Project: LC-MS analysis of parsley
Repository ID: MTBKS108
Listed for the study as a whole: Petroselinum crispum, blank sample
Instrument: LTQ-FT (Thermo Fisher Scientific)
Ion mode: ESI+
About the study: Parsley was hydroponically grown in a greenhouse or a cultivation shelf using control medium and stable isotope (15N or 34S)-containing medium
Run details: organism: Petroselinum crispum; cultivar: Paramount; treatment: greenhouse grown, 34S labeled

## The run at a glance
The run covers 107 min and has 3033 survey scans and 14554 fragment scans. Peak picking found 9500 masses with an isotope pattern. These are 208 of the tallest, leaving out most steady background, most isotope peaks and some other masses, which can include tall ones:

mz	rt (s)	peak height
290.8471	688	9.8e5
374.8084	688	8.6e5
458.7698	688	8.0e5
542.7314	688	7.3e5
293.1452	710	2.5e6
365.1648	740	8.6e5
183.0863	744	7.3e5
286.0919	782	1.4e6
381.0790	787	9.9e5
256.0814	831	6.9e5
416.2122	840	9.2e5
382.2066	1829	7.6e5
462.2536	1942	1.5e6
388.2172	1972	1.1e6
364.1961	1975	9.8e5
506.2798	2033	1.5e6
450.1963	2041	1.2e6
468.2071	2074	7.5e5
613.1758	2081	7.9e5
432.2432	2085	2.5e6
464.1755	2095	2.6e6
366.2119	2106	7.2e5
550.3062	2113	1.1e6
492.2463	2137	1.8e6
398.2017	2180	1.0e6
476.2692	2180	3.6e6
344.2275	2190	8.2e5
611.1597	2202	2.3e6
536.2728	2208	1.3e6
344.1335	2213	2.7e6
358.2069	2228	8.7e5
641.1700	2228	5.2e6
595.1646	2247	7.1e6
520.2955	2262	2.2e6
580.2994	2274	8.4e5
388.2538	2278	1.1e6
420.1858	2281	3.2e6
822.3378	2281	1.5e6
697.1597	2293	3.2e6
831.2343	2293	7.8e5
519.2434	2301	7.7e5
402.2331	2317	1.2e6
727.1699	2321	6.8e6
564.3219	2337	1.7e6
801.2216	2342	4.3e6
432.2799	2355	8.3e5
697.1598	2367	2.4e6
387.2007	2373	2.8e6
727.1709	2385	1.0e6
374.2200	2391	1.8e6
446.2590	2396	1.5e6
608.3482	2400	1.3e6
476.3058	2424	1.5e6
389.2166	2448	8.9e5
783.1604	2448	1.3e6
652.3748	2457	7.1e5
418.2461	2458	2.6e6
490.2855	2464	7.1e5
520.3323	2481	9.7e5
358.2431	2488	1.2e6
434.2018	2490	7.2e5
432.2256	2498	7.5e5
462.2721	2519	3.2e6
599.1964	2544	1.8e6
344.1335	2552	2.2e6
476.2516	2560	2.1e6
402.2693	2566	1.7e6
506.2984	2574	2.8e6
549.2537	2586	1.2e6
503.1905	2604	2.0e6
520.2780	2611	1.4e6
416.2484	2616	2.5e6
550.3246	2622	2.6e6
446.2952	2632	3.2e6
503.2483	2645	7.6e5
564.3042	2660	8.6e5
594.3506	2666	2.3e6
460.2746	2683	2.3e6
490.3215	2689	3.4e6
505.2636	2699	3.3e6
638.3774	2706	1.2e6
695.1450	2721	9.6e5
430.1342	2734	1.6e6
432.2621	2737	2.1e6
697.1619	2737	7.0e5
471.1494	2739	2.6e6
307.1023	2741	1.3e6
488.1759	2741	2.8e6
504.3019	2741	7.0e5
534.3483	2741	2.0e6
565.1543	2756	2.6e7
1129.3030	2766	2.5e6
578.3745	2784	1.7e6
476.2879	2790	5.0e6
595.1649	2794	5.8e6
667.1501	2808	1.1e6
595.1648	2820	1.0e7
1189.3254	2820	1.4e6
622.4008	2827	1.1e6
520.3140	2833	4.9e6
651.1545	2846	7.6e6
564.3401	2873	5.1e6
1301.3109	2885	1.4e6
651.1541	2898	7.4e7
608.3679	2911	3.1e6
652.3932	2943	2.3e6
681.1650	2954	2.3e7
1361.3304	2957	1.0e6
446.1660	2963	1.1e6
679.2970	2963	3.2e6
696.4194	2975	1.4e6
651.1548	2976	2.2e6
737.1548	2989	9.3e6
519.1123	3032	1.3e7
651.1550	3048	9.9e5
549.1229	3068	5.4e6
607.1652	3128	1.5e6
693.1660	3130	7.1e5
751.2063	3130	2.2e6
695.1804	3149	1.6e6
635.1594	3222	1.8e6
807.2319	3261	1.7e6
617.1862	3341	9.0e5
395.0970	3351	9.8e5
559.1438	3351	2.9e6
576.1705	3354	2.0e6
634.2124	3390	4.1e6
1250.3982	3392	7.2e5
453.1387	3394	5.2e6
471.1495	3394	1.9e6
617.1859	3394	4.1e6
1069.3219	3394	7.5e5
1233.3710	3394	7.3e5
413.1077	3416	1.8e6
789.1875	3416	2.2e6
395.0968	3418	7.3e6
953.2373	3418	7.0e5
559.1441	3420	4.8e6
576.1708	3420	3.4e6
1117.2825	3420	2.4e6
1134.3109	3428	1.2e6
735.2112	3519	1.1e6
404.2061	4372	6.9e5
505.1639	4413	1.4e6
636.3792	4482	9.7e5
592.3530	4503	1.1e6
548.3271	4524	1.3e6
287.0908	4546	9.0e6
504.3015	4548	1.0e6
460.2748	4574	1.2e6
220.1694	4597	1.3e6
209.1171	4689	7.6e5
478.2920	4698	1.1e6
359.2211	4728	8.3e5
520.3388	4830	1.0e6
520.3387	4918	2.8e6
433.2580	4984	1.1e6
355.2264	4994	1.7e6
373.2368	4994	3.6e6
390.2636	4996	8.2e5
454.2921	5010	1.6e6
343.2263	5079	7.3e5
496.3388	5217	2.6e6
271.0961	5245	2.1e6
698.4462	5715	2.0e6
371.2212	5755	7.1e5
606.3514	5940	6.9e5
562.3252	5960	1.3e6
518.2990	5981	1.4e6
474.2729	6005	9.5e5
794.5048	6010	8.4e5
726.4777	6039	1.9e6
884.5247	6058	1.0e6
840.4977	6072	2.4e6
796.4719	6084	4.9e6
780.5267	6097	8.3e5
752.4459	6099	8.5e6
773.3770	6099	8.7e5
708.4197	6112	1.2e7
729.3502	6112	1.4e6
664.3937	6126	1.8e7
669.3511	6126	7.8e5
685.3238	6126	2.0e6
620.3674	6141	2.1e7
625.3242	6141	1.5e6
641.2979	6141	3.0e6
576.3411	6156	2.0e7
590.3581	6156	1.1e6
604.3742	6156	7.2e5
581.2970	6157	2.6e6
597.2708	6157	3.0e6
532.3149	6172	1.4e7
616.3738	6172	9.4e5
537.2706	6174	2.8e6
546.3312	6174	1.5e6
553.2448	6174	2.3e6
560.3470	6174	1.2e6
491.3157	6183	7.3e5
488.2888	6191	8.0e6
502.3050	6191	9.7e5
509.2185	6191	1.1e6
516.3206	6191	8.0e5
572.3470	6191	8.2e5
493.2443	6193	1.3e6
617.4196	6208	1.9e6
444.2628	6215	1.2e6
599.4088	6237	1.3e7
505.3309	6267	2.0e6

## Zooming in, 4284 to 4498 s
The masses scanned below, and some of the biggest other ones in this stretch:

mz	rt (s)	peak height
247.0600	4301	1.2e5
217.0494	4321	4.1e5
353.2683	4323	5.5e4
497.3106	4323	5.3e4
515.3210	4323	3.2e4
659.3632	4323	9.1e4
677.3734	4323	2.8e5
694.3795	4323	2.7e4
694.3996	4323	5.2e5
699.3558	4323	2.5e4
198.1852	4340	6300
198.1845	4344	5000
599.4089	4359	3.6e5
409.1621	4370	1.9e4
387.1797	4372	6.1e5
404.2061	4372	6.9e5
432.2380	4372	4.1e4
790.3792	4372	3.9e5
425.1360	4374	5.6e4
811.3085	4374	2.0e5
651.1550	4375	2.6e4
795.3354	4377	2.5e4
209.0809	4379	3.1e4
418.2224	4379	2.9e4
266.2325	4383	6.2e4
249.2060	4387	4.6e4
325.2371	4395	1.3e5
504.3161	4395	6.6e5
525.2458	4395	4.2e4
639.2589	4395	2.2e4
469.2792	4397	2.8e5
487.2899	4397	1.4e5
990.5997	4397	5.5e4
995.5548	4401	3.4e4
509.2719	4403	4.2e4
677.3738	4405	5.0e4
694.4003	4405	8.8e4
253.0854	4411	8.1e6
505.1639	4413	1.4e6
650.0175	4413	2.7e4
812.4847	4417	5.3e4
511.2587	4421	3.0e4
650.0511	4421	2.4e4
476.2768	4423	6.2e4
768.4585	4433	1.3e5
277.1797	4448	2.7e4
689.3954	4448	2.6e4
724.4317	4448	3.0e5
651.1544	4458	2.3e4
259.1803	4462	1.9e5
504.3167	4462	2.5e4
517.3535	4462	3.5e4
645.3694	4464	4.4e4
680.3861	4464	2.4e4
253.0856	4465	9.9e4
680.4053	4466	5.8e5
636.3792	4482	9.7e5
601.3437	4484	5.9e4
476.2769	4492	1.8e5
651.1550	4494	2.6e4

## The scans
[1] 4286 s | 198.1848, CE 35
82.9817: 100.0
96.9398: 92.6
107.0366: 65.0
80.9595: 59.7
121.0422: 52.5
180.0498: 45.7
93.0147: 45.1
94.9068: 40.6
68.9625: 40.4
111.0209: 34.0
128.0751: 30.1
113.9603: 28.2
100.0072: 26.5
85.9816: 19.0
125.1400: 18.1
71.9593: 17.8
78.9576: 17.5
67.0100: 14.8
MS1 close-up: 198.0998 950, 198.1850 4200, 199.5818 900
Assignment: Tentative composition C12H24NO+. Much of the strong signal is not assigned to this ion.

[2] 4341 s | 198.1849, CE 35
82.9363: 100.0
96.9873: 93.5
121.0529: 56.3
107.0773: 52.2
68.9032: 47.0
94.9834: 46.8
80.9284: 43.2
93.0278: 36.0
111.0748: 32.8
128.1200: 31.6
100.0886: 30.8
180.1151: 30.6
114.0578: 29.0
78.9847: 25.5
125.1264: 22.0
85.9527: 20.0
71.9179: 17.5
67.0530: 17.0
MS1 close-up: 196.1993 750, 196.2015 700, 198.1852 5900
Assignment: Tentative composition C12H24NO+. Much of the strong signal is not assigned to this ion.

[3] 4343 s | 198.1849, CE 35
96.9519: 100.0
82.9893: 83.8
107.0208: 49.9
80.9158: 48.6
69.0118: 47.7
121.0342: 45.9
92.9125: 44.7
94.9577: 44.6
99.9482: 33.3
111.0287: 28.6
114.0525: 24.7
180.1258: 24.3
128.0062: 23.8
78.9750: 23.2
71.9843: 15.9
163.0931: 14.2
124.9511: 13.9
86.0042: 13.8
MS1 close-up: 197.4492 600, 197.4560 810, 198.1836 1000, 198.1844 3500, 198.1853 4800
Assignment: Tentative composition C12H24NO+. Much of the strong signal is not assigned to this ion. The spectrum may be mixed.

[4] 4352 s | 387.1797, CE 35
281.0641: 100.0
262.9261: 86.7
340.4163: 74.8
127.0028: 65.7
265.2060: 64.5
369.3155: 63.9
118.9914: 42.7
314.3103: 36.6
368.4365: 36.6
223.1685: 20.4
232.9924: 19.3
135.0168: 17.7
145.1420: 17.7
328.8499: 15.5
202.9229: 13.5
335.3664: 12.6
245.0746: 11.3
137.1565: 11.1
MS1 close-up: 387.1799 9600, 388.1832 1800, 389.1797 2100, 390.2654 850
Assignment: Fragments: 223.1685 C14H23O2+, 127.0028 C5H3O4+. Tentative composition C22H27O6+. Much of the strong signal is not assigned to this ion.

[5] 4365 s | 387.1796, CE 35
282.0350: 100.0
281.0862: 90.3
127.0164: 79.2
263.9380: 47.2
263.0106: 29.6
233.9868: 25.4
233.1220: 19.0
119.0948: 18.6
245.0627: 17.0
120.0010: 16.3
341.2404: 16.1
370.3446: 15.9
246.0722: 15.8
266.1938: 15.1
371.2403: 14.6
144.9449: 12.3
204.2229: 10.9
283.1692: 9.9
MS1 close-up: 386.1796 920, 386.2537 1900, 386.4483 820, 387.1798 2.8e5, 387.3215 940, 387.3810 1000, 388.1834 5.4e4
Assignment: Tentative composition C22H27O6+. A better scan would help confirm this. Much of the strong signal is not assigned to this ion.

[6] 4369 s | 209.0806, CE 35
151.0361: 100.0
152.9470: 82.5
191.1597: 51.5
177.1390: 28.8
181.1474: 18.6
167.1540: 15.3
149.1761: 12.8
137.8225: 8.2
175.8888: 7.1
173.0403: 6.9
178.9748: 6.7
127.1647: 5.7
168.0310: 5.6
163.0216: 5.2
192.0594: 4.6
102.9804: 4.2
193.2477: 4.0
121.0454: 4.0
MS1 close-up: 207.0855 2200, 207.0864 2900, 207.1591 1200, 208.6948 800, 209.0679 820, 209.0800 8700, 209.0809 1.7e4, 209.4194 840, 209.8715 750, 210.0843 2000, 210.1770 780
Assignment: Tentative composition C11H13O4+. A better scan would help confirm this. Much of the strong signal is not assigned to this ion.

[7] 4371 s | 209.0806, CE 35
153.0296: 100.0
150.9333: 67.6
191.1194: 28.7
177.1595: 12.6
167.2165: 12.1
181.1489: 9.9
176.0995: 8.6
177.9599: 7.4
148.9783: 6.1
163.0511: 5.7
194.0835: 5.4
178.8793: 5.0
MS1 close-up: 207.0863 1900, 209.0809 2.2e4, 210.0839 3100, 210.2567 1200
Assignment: Tentative composition C11H13O4+. A better scan would help confirm this. Much of the strong signal is not assigned to this ion.

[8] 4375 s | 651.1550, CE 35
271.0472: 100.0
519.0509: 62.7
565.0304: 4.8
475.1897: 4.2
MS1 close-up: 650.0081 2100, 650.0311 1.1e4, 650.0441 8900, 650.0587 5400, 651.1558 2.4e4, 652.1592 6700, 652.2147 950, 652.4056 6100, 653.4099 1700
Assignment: Ion formula C29H31O17+; adduct and structure open. A better scan would help confirm this.

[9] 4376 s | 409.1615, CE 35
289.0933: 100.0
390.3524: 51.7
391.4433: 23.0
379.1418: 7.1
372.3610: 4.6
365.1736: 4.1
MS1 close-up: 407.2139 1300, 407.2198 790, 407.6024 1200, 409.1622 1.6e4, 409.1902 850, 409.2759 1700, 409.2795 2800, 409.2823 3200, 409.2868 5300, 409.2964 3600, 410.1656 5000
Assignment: This mass peaks at the same time as that of scan 4, and the two masses fit one molecule, C22H26O6, as [M+H]+ there and [M+Na]+ here. The ion is then C22H26NaO6+.

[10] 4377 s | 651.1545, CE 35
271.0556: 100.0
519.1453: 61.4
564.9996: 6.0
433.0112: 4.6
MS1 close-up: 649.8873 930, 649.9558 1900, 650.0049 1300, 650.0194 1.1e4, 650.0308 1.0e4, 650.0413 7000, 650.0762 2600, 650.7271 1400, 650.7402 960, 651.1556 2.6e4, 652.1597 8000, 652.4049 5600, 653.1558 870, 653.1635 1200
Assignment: Ion formula C29H31O17+; adduct and structure open. A better scan would help confirm this.

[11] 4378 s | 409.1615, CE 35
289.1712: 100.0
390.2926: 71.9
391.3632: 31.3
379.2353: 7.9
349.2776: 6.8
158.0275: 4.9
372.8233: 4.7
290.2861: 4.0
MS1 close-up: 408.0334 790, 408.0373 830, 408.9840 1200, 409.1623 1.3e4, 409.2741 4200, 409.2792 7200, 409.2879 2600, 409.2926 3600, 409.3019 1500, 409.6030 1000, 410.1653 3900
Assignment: This mass peaks at the same time as that of scan 4, and together they fit one molecule, C22H26O6, as [M+H]+ there and [M+Na]+ here. That would make the ion C22H26NaO6+.

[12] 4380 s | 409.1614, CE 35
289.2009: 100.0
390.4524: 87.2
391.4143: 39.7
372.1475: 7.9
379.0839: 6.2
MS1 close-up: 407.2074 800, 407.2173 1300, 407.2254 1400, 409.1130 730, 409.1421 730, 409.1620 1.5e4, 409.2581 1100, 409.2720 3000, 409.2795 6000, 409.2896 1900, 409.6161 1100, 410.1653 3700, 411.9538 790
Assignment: This mass peaks at the same time as that of scan 4, and the two masses fit one molecule, C22H26O6, as [M+H]+ there and [M+Na]+ here. So this ion is probably C22H26NaO6+.

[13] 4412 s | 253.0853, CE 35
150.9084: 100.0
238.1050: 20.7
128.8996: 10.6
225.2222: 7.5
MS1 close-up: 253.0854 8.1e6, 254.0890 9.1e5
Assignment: Ion formula C16H13O3+; adduct and structure open. A better scan would help confirm this. Much of the strong signal is not assigned to this ion.

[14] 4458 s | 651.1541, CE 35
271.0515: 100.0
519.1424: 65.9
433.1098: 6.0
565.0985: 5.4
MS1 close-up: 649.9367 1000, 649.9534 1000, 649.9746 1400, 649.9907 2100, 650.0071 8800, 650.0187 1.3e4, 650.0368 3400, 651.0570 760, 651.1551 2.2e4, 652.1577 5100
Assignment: Ion formula C29H31O17+; adduct and structure open. A better scan would help confirm this. Much of the strong signal is not assigned to this ion.

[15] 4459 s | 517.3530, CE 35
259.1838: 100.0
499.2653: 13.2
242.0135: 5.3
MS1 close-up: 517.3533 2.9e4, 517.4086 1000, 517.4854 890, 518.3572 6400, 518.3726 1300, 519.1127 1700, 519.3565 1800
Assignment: Tentative composition C32H45N4O2+. This ion alone may not settle the call. Much of the strong signal is not assigned to this ion.

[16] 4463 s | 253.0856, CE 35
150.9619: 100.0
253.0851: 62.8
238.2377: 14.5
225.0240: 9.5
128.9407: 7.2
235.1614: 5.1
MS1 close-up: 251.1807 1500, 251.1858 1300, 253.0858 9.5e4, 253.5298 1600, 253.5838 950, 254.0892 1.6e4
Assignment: Ion formula C16H13O3+; adduct and structure open. A better scan would help confirm this. Much of the strong signal is not assigned to this ion.

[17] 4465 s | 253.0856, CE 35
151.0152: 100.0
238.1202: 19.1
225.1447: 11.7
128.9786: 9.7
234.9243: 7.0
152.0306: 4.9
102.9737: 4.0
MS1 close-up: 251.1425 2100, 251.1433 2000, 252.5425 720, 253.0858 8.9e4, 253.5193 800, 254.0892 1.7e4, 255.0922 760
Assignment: Ion formula C16H13O3+; adduct and structure open. A better scan would help confirm this. Much of the strong signal is not assigned to this ion.

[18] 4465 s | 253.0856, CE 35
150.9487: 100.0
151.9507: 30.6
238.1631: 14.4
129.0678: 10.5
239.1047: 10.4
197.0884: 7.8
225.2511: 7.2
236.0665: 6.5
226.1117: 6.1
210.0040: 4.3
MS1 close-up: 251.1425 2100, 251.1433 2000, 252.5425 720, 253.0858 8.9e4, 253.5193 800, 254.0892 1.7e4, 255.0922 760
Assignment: Ion formula C16H13O3+; adduct and structure open. A better scan would help confirm this.

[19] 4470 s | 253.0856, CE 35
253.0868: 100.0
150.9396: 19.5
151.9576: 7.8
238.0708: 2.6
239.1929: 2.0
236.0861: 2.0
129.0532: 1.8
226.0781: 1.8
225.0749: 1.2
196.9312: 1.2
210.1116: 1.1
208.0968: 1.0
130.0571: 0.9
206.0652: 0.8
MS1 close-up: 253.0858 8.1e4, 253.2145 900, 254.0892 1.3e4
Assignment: Ion formula C16H13O3+; adduct and structure open. A better scan would help confirm this.

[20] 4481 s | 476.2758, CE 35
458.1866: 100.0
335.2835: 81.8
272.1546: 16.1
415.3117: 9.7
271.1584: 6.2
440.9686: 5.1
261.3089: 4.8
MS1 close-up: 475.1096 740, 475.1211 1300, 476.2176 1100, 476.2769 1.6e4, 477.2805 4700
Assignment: Ion formula C23H43NO7P+; adduct and structure open. A better scan would help confirm this. Much of the strong signal is not assigned to this ion.

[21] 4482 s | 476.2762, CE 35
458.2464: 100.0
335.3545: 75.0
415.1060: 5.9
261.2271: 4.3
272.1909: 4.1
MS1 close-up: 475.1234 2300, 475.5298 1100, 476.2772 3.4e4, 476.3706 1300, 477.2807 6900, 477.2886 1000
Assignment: Ion formula C23H43NO7P+; adduct and structure open. A better scan would help confirm this.

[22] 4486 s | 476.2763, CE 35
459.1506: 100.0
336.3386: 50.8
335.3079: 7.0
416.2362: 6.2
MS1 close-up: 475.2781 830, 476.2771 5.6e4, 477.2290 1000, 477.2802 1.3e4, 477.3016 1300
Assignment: Ion formula C23H43NO7P+; adduct and structure open. A better scan would help confirm this. Much of the strong signal is not assigned to this ion.

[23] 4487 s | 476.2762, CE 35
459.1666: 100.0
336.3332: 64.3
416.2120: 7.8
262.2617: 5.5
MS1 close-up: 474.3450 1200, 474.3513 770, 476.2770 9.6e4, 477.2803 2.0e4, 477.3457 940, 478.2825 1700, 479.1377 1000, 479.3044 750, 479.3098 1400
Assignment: Ion formula C23H43NO7P+; adduct and structure open. A better scan would help confirm this. Much of the strong signal is not assigned to this ion.

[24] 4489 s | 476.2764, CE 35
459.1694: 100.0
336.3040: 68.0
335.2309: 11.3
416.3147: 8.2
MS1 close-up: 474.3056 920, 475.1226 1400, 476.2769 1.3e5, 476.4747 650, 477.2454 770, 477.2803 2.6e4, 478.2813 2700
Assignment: Ion formula C23H43NO7P+; adduct and structure open. A better scan would help confirm this. Much of the strong signal is not assigned to this ion.

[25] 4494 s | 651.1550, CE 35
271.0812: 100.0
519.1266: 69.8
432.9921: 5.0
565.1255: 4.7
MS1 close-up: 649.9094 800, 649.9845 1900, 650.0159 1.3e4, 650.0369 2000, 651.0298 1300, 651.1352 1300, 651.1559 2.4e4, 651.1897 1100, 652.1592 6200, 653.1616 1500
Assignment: Ion formula C29H31O17+; adduct and structure open. A better scan would help confirm this.

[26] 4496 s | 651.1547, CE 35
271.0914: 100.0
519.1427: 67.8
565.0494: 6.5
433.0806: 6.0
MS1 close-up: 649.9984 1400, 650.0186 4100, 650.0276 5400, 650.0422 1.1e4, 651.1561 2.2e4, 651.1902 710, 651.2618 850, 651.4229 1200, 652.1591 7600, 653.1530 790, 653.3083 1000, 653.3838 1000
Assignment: Ion formula C29H31O17+; adduct and structure open. A better scan would help confirm this. Much of the strong signal is not assigned to this ion.

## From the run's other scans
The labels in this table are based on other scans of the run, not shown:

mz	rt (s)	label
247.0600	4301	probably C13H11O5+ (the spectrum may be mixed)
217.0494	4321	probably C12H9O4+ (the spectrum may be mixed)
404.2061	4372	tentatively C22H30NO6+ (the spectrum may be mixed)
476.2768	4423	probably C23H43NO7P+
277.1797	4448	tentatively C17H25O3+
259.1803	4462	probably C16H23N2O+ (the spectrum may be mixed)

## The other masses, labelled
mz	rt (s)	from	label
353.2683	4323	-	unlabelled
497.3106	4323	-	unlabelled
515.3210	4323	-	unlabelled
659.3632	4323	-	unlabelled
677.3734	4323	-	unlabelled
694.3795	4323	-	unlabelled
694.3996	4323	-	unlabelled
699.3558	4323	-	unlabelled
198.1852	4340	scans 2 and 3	tentatively C12H24NO+ (the spectrum may be mixed)
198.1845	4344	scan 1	tentatively C12H24NO+ (the spectrum may be mixed)
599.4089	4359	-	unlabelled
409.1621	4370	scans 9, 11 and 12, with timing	probably [M+Na]+ of the molecule that gives 387.1797 (tentatively C22H26O6)
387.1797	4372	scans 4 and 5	tentatively C22H27O6+ (the spectrum may be mixed), which with 409.1621, 425.1360, 795.3354, 790.3792 and 811.3085 fits [M+H]+ of C22H26O6
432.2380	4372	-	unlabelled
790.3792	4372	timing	probably [2M+NH4]+ of the molecule that gives 387.1797 (tentatively C22H26O6)
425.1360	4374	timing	probably [M+K]+ of the molecule that gives 387.1797 (tentatively C22H26O6)
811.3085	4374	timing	probably [2M+K]+ of the molecule that gives 387.1797 (tentatively C22H26O6)
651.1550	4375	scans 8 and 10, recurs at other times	probably C29H31O17+ (perhaps background, or a peak's tail)
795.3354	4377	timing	probably [2M+Na]+ of the molecule that gives 387.1797 (tentatively C22H26O6)
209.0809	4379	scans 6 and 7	tentatively C11H13O4+ (the spectrum may be mixed)
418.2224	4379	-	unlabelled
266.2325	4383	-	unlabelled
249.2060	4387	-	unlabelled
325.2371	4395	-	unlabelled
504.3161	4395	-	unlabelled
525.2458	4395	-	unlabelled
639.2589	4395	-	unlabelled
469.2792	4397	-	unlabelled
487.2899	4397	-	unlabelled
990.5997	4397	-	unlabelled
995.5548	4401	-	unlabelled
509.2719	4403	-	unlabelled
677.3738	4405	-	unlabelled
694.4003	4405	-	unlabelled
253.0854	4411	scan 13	probably C16H13O3+ (the spectrum may be mixed)
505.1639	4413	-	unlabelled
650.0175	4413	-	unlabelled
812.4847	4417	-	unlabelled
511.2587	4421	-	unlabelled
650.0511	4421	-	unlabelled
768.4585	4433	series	probably a PEG-type polymer or detergent, one of a series 44.026 Da apart in neutral mass
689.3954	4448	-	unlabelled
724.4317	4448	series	probably a PEG-type polymer or detergent, one of a series 44.026 Da apart in neutral mass
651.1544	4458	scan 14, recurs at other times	probably C29H31O17+ (the spectrum may be mixed) (perhaps background, or a peak's tail)
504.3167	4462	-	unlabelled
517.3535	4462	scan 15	tentatively C32H45N4O2+ (the spectrum may be mixed)
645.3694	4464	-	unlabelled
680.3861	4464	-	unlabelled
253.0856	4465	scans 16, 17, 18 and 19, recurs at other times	probably C16H13O3+ (the spectrum may be mixed) (perhaps background, or a peak's tail)
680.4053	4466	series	probably a PEG-type polymer or detergent, one of a series 44.026 Da apart in neutral mass
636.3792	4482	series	probably a PEG-type polymer or detergent, one of a series 44.026 Da apart in neutral mass
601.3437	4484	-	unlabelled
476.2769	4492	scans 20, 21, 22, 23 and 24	probably C23H43NO7P+ (the spectrum may be mixed)
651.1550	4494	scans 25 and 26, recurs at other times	probably C29H31O17+ (perhaps background, or a peak's tail)

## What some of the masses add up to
- At 4372 s, 6 masses probably come from one molecule, C22H26O6: 387.1797 [M+H]+, 409.1621 [M+Na]+, 425.1360 [M+K]+, 795.3354 [2M+Na]+, 790.3792 [2M+NH4]+ and 811.3085 [2M+K]+.